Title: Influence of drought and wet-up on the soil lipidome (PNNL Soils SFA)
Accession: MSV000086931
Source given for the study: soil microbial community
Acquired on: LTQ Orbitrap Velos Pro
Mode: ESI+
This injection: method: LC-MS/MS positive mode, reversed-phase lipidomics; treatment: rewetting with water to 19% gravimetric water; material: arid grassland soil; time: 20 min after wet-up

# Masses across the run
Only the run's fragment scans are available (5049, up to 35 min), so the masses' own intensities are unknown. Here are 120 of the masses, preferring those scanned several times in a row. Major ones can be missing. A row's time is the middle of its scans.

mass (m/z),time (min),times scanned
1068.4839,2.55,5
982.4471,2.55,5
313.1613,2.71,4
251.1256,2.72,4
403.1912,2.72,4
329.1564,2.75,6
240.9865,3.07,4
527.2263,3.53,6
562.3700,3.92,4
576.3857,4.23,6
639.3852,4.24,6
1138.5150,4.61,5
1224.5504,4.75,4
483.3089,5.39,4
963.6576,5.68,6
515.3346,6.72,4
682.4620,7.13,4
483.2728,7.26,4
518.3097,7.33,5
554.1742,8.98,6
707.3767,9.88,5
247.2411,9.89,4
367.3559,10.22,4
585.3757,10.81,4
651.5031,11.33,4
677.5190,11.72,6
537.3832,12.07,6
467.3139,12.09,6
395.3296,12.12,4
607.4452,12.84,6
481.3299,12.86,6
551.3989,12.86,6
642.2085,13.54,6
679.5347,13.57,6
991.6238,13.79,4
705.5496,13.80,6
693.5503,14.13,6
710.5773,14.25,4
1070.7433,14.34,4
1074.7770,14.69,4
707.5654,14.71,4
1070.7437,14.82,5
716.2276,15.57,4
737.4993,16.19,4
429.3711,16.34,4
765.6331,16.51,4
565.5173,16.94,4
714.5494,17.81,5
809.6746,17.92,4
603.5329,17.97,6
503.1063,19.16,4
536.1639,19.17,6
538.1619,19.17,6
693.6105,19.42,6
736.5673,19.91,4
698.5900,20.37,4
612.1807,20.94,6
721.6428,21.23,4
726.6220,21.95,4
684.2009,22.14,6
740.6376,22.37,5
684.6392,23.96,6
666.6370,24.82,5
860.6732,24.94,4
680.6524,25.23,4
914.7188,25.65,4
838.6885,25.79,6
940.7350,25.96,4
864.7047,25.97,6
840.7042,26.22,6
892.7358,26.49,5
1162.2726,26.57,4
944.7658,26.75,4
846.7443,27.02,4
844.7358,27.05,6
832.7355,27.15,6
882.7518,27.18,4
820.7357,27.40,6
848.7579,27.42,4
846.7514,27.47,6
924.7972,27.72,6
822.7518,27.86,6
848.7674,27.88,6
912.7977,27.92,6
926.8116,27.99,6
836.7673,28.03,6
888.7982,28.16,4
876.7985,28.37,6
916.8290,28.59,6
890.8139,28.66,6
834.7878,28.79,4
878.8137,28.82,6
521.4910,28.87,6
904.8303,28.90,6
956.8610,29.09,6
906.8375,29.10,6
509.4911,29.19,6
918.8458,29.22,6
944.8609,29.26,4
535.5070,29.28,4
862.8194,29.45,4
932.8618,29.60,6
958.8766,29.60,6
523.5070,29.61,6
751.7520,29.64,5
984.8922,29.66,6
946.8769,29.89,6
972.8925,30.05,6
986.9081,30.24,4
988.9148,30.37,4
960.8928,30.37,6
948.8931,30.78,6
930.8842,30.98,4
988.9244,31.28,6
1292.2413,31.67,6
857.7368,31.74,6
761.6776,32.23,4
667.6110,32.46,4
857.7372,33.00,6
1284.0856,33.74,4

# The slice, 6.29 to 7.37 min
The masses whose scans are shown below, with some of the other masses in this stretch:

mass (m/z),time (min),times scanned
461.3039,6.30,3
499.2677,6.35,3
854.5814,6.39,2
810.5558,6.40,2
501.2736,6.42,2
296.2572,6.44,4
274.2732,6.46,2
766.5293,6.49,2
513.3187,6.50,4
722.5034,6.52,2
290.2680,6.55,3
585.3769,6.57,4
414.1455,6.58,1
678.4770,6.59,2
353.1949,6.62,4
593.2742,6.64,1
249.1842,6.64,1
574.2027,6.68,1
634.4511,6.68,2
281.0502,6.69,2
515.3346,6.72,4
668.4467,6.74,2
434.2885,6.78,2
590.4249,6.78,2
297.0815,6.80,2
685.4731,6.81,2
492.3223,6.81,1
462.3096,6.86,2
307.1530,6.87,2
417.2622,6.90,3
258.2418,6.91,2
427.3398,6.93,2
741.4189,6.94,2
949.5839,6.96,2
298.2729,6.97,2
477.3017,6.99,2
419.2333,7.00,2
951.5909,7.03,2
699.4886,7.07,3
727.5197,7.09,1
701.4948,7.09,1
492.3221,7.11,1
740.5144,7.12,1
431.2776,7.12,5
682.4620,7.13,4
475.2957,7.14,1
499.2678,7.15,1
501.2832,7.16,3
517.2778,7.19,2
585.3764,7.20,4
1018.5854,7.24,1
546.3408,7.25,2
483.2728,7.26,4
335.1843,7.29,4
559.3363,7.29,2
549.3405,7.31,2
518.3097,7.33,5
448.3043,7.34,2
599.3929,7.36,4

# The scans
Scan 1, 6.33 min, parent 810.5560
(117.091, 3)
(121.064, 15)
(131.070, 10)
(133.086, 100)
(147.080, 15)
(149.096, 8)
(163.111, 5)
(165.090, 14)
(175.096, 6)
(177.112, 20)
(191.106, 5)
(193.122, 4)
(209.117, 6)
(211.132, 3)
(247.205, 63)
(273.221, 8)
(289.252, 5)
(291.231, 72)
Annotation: Tentatively CCCCCCCCCc1ccc(OCCOCCOCCOCCOCCOCCOCCOCCOCCOCCOCCOCCOCCO)cc1 or a related isomer (C41H76O14, [M+NH4]+). (p = 0.53).
Assigned peaks: 291.231 C19H31O2+ | 289.252 C20H33O+ | 273.221 C19H29O+ | 247.205 C17H27O+ | 209.117 C12H17O3+ | 193.122 C12H17O2+ | 191.106 C12H15O2+ | 177.112 C8H17O4+ | 175.096 C8H15O4+ | 165.090 C10H13O2+ | 163.111 C11H15O+ | 149.096 C10H13O+ | 147.080 C10H11O+ | 133.086 C6H13O3+ | 131.070 C6H11O3+ | 121.064 C8H9O+
Possible structures for C41H76O14 [M+NH4]+ (probability): CCCCCCCCCc1ccc(OCCOCCOCCOCCOCCOCCOCCOCCOCCOCCOCCOCCOCCO)cc1, p=0.38 | CCC(C)CCC(CC)c1ccc(OCCOCCOCCOCCOCCOCCOCCOCCOCCOCCOCCOCCOCCO)cc1, p=0.06 | CCCCCCC(C)(C)c1ccc(OCCOCCOCCOCCOCCOCCOCCOCCOCCOCCOCCOCCOCCO)cc1, p=0.05 | CCCCCC(C)(CC)c1ccc(OCCOCCOCCOCCOCCOCCOCCOCCOCCOCCOCCOCCOCCO)cc1, p=0.04 | something else, p=0.47

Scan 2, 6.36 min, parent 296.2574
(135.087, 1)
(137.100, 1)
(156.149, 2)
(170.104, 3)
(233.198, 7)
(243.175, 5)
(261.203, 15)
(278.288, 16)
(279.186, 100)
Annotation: Ion formula C18H34NO2+; adduct and structure open. This scan alone may not settle the call. Much of the strong signal is not assigned to this ion.

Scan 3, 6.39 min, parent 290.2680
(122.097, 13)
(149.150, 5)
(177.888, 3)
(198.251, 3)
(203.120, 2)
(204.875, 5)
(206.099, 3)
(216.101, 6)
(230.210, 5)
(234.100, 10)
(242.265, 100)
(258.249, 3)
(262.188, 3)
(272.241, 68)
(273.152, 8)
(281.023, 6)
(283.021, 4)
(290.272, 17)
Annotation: Ion formula C16H36NO3+; adduct and structure open. This scan alone may not settle the call. Much of the strong signal is not assigned to this ion.

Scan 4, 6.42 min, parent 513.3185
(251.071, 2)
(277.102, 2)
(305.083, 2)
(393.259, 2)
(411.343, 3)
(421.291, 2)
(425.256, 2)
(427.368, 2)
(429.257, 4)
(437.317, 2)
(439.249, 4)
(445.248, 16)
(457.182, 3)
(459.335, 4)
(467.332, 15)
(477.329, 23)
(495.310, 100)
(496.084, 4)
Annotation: Ion C31H45O6+, likely [M+H]+ of C31H44O6; structure open. This scan alone may not settle the call. (p = 0.81).
Assigned peaks: 495.310 C31H43O5+
Possible structures for C31H44O6 [M+H]+ (probability): CC(C)=CCC12OC3(O)C(CC=C(C)C)(CC(CC=C(C)C=O)C(C)(C)C3(C(=O)CC(C)C)C1=O)C2=O, p=0.13 | something else, p=0.87

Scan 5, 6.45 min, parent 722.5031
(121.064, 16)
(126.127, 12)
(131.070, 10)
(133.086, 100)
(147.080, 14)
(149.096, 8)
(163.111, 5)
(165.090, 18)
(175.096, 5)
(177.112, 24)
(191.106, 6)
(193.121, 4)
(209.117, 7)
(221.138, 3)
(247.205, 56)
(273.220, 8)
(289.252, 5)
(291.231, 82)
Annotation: Ion formula C37H72NO12+; adduct and structure open. (p = 0.99).
Assigned peaks: 291.231 C19H31O2+ | 289.252 C20H33O+ | 273.220 C19H29O+ | 247.205 C17H27O+ | 209.117 C12H17O3+ | 191.106 C12H15O2+ | 177.112 C8H17O4+ | 175.096 C8H15O4+ | 165.090 C10H13O2+ | 163.111 C11H15O+ | 149.096 C10H13O+ | 147.080 C10H11O+ | 133.086 C6H13O3+ | 131.070 C6H11O3+ | 121.064 C8H9O+

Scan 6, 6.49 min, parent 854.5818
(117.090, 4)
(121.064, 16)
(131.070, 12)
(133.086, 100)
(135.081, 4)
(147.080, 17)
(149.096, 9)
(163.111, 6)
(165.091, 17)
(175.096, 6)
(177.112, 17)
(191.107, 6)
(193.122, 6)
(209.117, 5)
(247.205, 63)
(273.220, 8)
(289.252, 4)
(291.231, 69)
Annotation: Tentatively CCCCCCCCCc1ccc(OCCOCCOCCOCCOCCOCCOCCOCCOCCOCCOCCOCCOCCOCCO)cc1 or a related isomer (C43H80O15, [M+NH4]+). (p = 0.52).
Assigned peaks: 291.231 C19H31O2+ | 289.252 C20H33O+ | 273.220 C19H29O+ | 247.205 C17H27O+ | 209.117 C12H17O3+ | 193.122 C12H17O2+ | 191.107 C12H15O2+ | 177.112 C8H17O4+ | 175.096 C8H15O4+ | 165.091 C10H13O2+ | 163.111 C11H15O+ | 149.096 C10H13O+ | 147.080 C10H11O+ | 133.086 C6H13O3+ | 131.070 C6H11O3+ | 121.064 C8H9O+
Possible structures for C43H80O15 [M+NH4]+ (probability): CCCCCCCCCc1ccc(OCCOCCOCCOCCOCCOCCOCCOCCOCCOCCOCCOCCOCCOCCO)cc1, p=0.23 | CCC(C)CCC(CC)c1ccc(OCCOCCOCCOCCOCCOCCOCCOCCOCCOCCOCCOCCOCCOCCO)cc1, p=0.04 | CCCCCCC(C)(C)c1ccc(OCCOCCOCCOCCOCCOCCOCCOCCOCCOCCOCCOCCOCCOCCO)cc1, p=0.03 | something else, p=0.70

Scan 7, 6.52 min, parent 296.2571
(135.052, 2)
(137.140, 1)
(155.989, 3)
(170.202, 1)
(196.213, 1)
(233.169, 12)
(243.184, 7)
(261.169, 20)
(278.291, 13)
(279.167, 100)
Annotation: Ion formula C18H34NO2+; adduct and structure open. This scan alone may not settle the call. Much of the strong signal is not assigned to this ion.

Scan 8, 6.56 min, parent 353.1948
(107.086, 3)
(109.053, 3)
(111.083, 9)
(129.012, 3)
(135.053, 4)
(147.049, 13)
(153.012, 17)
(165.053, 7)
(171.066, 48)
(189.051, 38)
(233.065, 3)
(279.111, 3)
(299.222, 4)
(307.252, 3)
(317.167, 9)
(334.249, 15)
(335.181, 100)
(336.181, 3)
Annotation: Ion formula C19H29O6+; adduct and structure open. This scan alone may not settle the call.

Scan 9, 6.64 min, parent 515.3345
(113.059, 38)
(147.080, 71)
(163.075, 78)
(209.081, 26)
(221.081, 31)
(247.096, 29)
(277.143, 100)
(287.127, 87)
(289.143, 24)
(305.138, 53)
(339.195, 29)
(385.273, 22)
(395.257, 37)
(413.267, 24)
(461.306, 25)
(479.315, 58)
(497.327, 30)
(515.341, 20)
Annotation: Ion formula C31H47O6+; adduct and structure open. (p = 1.00).
Assigned peaks: 479.315 C31H43O4+ | 413.267 C26H37O4+ | 395.257 C26H35O3+ | 385.273 C25H37O3+ | 339.195 C22H27O3+ | 305.138 C17H21O5+ | 289.143 C17H21O4+ | 287.127 C17H19O4+ | 277.143 C16H21O4+ | 247.096 C14H15O4+ | 221.081 C12H13O4+ | 209.081 C11H13O4+ | 163.075 C10H11O2+ | 147.080 C10H11O+ | 113.059 C6H9O2+

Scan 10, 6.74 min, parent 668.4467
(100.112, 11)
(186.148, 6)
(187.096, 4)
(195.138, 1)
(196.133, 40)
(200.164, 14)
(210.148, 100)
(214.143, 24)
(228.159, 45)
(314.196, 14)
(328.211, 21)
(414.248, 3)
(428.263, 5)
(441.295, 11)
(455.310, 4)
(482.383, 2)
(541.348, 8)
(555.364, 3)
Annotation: Ion formula C35H62N3O9+; adduct and structure open. (p = 1.00). Class: Peptidomimetics.
Assigned peaks: 541.348 C28H49N2O8+ | 455.310 C24H43N2O6+ | 441.295 C23H41N2O6+ | 428.263 C22H38NO7+ | 328.211 C17H30NO5+ | 314.196 C16H28NO5+ | 228.159 C12H22NO3+ | 214.143 C11H20NO3+ | 210.148 C12H20NO2+ | 200.164 C11H22NO2+ | 196.133 C11H18NO2+ | 186.148 C10H20NO2+ | 100.112 C6H14N+

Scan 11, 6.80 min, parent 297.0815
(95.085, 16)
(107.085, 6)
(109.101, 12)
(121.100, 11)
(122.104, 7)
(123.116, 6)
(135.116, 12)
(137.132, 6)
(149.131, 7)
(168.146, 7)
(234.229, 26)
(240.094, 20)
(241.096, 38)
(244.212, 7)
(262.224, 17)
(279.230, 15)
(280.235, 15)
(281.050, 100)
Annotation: By mass alone: 95.085 C7H11+.

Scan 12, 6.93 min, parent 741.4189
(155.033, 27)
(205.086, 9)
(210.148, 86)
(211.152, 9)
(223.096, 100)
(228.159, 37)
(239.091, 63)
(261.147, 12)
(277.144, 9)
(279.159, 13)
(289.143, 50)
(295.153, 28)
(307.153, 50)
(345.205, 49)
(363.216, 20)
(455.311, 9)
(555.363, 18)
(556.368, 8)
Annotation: By mass alone: 155.033 C7H7O4+. Tentative formulas, best first: C43H57N4O7+, score 0.13.

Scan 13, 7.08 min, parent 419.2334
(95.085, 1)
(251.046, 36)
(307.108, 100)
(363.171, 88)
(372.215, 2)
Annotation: Ion formula C24H36O4P+; adduct and structure open. (p = 0.99). Class: Organic phosphoric acids and derivatives. May be an in-source fragment.
Assigned peaks: 363.171 C20H28O4P+ | 307.108 C16H20O4P+ | 251.046 C12H12O4P+

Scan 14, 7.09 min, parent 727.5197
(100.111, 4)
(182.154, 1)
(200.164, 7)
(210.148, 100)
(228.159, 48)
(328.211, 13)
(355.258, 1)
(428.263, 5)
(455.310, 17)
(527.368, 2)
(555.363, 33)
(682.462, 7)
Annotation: Tentative composition C38H71N4O9+. (p = 0.59).
Assigned peaks: 682.462 C36H64N3O9+ | 555.363 C29H51N2O8+ | 455.310 C24H43N2O6+ | 428.263 C22H38NO7+ | 328.211 C17H30NO5+ | 228.159 C12H22NO3+ | 210.148 C12H20NO2+ | 200.164 C11H22NO2+ | 100.111 C6H14N+

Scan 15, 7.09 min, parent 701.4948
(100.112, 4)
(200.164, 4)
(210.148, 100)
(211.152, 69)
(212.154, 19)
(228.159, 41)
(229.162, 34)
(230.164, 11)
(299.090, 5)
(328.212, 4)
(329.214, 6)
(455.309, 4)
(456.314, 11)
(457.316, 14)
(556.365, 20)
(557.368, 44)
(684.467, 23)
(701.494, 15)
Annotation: Likely Enniatin A, CCC(C)C1C(=O)OC(C(C)C)C(=O)N(C)C(C(C)CC)C(=O)OC(C(C)C)C(=O)N(C)C(C(C)CC)C(=O)OC(C(C)C)C(=O)N1C or a close isomer (C36H63N3O9, [M+NH4]+). What was isolated is the M+2 isotope of that ion. (p = 0.80)

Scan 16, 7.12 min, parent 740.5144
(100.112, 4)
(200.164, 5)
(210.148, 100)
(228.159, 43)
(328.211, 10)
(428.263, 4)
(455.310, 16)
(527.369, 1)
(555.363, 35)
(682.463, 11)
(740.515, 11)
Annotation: Tentative composition C38H70N5O9+. Another ion of the same compound would help confirm this. (p = 0.83).
Assigned peaks: 740.515 precursor | 682.463 C36H64N3O9+ | 555.363 C29H51N2O8+ | 455.310 C24H43N2O6+ | 428.263 C22H38NO7+ | 228.159 C12H22NO3+ | 210.148 C12H20NO2+ | 200.164 C11H22NO2+

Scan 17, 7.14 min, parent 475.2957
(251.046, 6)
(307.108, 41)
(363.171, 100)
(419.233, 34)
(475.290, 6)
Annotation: [M+H]+ of C28H43O4P; best candidate, uncertain: bis(2,4-ditert-butylphenyl) hydrogen phosphate, CC(C)(C)c1ccc(OP(=O)(O)Oc2ccc(C(C)(C)C)cc2C(C)(C)C)c(C(C)(C)C)c1. (p = 0.59). Class: Organic phosphoric acids and derivatives.
Assigned peaks: 419.233 C24H36O4P+ | 363.171 C20H28O4P+ | 307.108 C16H20O4P+ | 251.046 C12H12O4P+
Possible structures for C28H43O4P [M+H]+ (probability): bis(2,4-ditert-butylphenyl) hydrogen phosphate, CC(C)(C)c1ccc(OP(=O)(O)Oc2ccc(C(C)(C)C)cc2C(C)(C)C)c(C(C)(C)C)c1, p=0.59 | something else, p=0.41

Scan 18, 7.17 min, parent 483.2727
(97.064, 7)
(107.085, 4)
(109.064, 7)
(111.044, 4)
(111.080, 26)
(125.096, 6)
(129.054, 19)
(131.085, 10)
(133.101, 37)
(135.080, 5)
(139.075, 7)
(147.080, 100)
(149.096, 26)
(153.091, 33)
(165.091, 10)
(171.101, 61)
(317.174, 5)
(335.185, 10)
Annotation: Tentative composition C29H39O6+. (p = 0.56).
Assigned peaks: 335.185 C19H27O5+ | 317.174 C19H25O4+ | 171.101 C9H15O3+ | 165.091 C10H13O2+ | 153.091 C9H13O2+ | 149.096 C10H13O+ | 147.080 C10H11O+ | 139.075 C8H11O2+ | 135.080 C9H11O+ | 133.101 C10H13+ | 131.085 C10H11+ | 129.054 C6H9O3+ | 125.096 C8H13O+ | 111.080 C7H11O+ | 111.044 C6H7O2+ | 109.064 C7H9O+ | 97.064 C6H9O+
Possible structures for C29H38O6 [M+H]+ (probability): C=CCC1OC(c2ccc(CCC)cc2)OC2C(C(O)CO)OC(c3ccc(CCC)cc3)OC12, p=0.11 | something else, p=0.89

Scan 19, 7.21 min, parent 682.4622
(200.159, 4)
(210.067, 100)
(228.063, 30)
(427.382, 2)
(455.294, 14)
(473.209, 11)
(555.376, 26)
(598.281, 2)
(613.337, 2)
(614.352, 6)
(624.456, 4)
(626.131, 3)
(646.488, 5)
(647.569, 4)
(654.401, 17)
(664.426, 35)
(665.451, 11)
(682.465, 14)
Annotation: Tentatively Enniatin A, CCC(C)C1C(=O)OC(C(C)C)C(=O)N(C)C(C(C)CC)C(=O)OC(C(C)C)C(=O)N(C)C(C(C)CC)C(=O)OC(C(C)C)C(=O)N1C or a related isomer (C36H63N3O9, [M+H]+). This scan alone may not settle the call. (p = 0.70).
Assigned peaks: 682.465 precursor | 664.426 C36H60N2O9+• | 624.456 C34H62N3O7+ | 555.376 C33H51N2O5+ | 455.294 C20H43N2O9+ | 210.067 C14H10O2+•

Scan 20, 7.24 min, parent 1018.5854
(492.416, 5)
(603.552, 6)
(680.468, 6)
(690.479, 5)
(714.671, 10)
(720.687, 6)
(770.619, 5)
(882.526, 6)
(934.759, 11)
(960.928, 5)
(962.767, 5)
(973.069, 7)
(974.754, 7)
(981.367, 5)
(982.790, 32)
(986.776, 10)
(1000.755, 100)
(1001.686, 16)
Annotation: Tentative composition C58H84NO14+. Another ion of the same compound would help confirm this.

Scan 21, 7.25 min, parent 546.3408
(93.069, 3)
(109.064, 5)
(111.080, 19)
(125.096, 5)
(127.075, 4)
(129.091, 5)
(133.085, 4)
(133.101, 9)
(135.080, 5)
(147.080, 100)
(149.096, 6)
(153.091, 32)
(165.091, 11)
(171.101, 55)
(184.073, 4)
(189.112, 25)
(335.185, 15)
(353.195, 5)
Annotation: Tentative composition C31H48NO7+. (p = 0.57).
Assigned peaks: 353.195 C19H29O6+ | 335.185 C19H27O5+ | 189.112 C9H17O4+ | 171.101 C9H15O3+ | 165.091 C10H13O2+ | 153.091 C9H13O2+ | 149.096 C10H13O+ | 147.080 C10H11O+ | 135.080 C9H11O+ | 133.101 C10H13+ | 129.091 C7H13O2+ | 127.075 C7H11O2+ | 125.096 C8H13O+ | 111.080 C7H11O+ | 109.064 C7H9O+

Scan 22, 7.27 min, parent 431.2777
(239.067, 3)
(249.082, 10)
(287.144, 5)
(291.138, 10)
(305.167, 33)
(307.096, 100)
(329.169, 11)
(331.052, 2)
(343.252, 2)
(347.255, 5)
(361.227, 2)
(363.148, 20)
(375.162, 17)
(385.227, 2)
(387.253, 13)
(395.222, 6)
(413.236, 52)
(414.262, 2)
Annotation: Ion formula C26H39O5+; adduct and structure open. This scan alone may not settle the call. Much of the strong signal is not assigned to this ion.

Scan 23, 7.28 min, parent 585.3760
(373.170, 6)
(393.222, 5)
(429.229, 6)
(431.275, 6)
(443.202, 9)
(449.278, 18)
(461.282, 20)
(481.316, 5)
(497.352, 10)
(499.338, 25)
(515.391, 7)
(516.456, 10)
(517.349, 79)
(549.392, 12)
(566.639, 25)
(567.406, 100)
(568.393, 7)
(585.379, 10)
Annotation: Ion formula C35H53O7+; adduct and structure open. This scan alone may not settle the call. Much of the strong signal is not assigned to this ion.

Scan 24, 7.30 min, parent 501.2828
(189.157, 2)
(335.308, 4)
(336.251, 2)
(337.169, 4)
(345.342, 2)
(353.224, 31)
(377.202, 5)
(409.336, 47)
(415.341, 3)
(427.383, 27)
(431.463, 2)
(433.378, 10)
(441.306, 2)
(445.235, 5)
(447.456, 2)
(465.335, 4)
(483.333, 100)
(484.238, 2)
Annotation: Tentative composition C29H41O7+. This scan alone may not settle the call. Much of the strong signal is not assigned to this ion.

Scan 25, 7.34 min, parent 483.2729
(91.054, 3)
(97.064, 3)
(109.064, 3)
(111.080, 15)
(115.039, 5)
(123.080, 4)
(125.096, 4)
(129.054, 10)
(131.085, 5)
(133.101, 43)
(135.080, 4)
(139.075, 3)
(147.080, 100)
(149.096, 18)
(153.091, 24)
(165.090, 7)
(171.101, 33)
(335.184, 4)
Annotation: Tentative composition C29H39O6+. (p = 0.56).
Assigned peaks: 335.184 C19H27O5+ | 171.101 C9H15O3+ | 165.090 C10H13O2+ | 153.091 C9H13O2+ | 149.096 C10H13O+ | 147.080 C10H11O+ | 133.101 C10H13+ | 131.085 C10H11+ | 129.054 C6H9O3+ | 115.039 C5H7O3+ | 111.080 C7H11O+
Possible structures for C29H38O6 [M+H]+ (probability): C=CCC1OC(c2ccc(CCC)cc2)OC2C(C(O)CO)OC(c3ccc(CCC)cc3)OC12, p=0.11 | something else, p=0.89

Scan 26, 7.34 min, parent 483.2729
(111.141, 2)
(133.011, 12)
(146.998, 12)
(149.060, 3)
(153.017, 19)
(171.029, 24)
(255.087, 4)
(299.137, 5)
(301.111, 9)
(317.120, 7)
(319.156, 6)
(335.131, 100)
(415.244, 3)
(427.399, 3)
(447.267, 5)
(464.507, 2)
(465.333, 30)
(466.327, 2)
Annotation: Tentative composition C29H39O6+. Another ion of the same compound would help confirm this. Much of the strong signal is not assigned to this ion.

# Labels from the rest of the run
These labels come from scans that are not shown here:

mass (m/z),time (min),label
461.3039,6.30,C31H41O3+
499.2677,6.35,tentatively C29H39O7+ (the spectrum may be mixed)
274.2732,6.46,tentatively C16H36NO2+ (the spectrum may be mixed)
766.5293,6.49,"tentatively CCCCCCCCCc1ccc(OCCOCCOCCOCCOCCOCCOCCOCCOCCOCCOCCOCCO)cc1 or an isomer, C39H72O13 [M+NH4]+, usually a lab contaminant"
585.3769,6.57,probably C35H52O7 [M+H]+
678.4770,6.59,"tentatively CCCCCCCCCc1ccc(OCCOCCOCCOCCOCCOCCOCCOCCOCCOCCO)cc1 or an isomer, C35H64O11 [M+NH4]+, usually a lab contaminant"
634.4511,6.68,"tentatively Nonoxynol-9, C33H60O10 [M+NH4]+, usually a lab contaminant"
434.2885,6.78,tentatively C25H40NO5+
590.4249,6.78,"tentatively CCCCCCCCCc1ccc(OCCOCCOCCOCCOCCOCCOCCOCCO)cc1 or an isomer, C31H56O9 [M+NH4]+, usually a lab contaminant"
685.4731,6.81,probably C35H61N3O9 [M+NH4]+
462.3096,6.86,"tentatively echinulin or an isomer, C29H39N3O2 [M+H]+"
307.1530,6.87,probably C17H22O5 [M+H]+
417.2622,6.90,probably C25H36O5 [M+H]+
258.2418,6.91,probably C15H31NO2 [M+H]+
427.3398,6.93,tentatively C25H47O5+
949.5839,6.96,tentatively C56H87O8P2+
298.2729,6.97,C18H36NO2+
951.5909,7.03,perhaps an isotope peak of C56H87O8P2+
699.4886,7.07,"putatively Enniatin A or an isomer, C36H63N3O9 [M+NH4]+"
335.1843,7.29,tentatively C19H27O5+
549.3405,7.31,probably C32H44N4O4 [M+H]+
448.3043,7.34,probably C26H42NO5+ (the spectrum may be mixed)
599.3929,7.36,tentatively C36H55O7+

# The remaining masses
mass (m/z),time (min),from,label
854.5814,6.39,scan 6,"tentatively CCCCCCCCCc1ccc(OCCOCCOCCOCCOCCOCCOCCOCCOCCOCCOCCOCCOCCOCCO)cc1 or an isomer, C43H80O15 [M+NH4]+, usually a lab contaminant"
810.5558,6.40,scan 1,"tentatively CCCCCCCCCc1ccc(OCCOCCOCCOCCOCCOCCOCCOCCOCCOCCOCCOCCOCCO)cc1 or an isomer, C41H76O14 [M+NH4]+, usually a lab contaminant"
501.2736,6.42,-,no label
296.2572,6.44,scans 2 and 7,probably C18H34NO2+ (the spectrum may be mixed)
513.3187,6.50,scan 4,probably C31H44O6 [M+H]+
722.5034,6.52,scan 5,C37H72NO12+
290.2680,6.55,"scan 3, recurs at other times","probably C16H36NO3+ (the spectrum may be mixed) (perhaps background, or a peak's tail)"
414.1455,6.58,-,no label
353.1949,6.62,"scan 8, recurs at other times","probably C19H29O6+ (perhaps background, or a peak's tail)"
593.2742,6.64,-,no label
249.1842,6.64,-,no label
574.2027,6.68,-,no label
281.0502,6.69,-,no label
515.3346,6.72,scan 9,C31H47O6+
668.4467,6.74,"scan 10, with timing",probably [M+H]+ of the molecule that gives 685.4731 (C35H61N3O9)
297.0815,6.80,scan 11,no label
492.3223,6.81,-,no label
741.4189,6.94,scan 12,no label
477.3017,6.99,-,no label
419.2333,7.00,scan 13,C24H36O4P+
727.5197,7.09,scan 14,tentatively C38H71N4O9+
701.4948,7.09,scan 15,perhaps an isotope peak of C36H67N4O9+
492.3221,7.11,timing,"probably [M+NH4]+ of the molecule that gives 475.2957 (C28H43O4P), usually a lab contaminant"
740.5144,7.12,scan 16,tentatively C38H70N5O9+
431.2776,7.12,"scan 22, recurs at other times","probably C26H39O5+ (the spectrum may be mixed) (perhaps background, or a peak's tail)"
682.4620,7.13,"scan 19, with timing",probably [M+H]+ of the molecule that gives 699.4886 (putatively Enniatin A or an isomer)
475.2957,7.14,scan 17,"tentatively bis(2,4-ditert-butylphenyl) hydrogen phosphate, C28H43O4P [M+H]+, usually a lab contaminant"
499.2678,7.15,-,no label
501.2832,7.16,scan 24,tentatively C29H41O7+ (the spectrum may be mixed)
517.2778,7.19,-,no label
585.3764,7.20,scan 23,probably C35H53O7+ (the spectrum may be mixed)
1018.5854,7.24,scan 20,tentatively C58H84NO14+
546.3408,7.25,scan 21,tentatively C31H48NO7+
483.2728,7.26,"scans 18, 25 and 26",tentatively C29H39O6+
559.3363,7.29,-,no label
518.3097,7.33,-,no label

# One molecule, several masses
- At 6.81 min, 2 masses probably come from one molecule, C35H61N3O9: 685.4731 [M+NH4]+ and 668.4467 [M+H]+.
- At 7.07 min, 2 masses probably come from one molecule, putatively Enniatin A or an isomer (C36H63N3O9): 699.4886 [M+NH4]+ and 682.4620 [M+H]+.
- At 7.14 min, 2 masses probably come from one molecule, tentatively bis(2,4-ditert-butylphenyl) hydrogen phosphate (C28H43O4P), usually a lab contaminant: 475.2957 [M+H]+ and 492.3221 [M+NH4]+.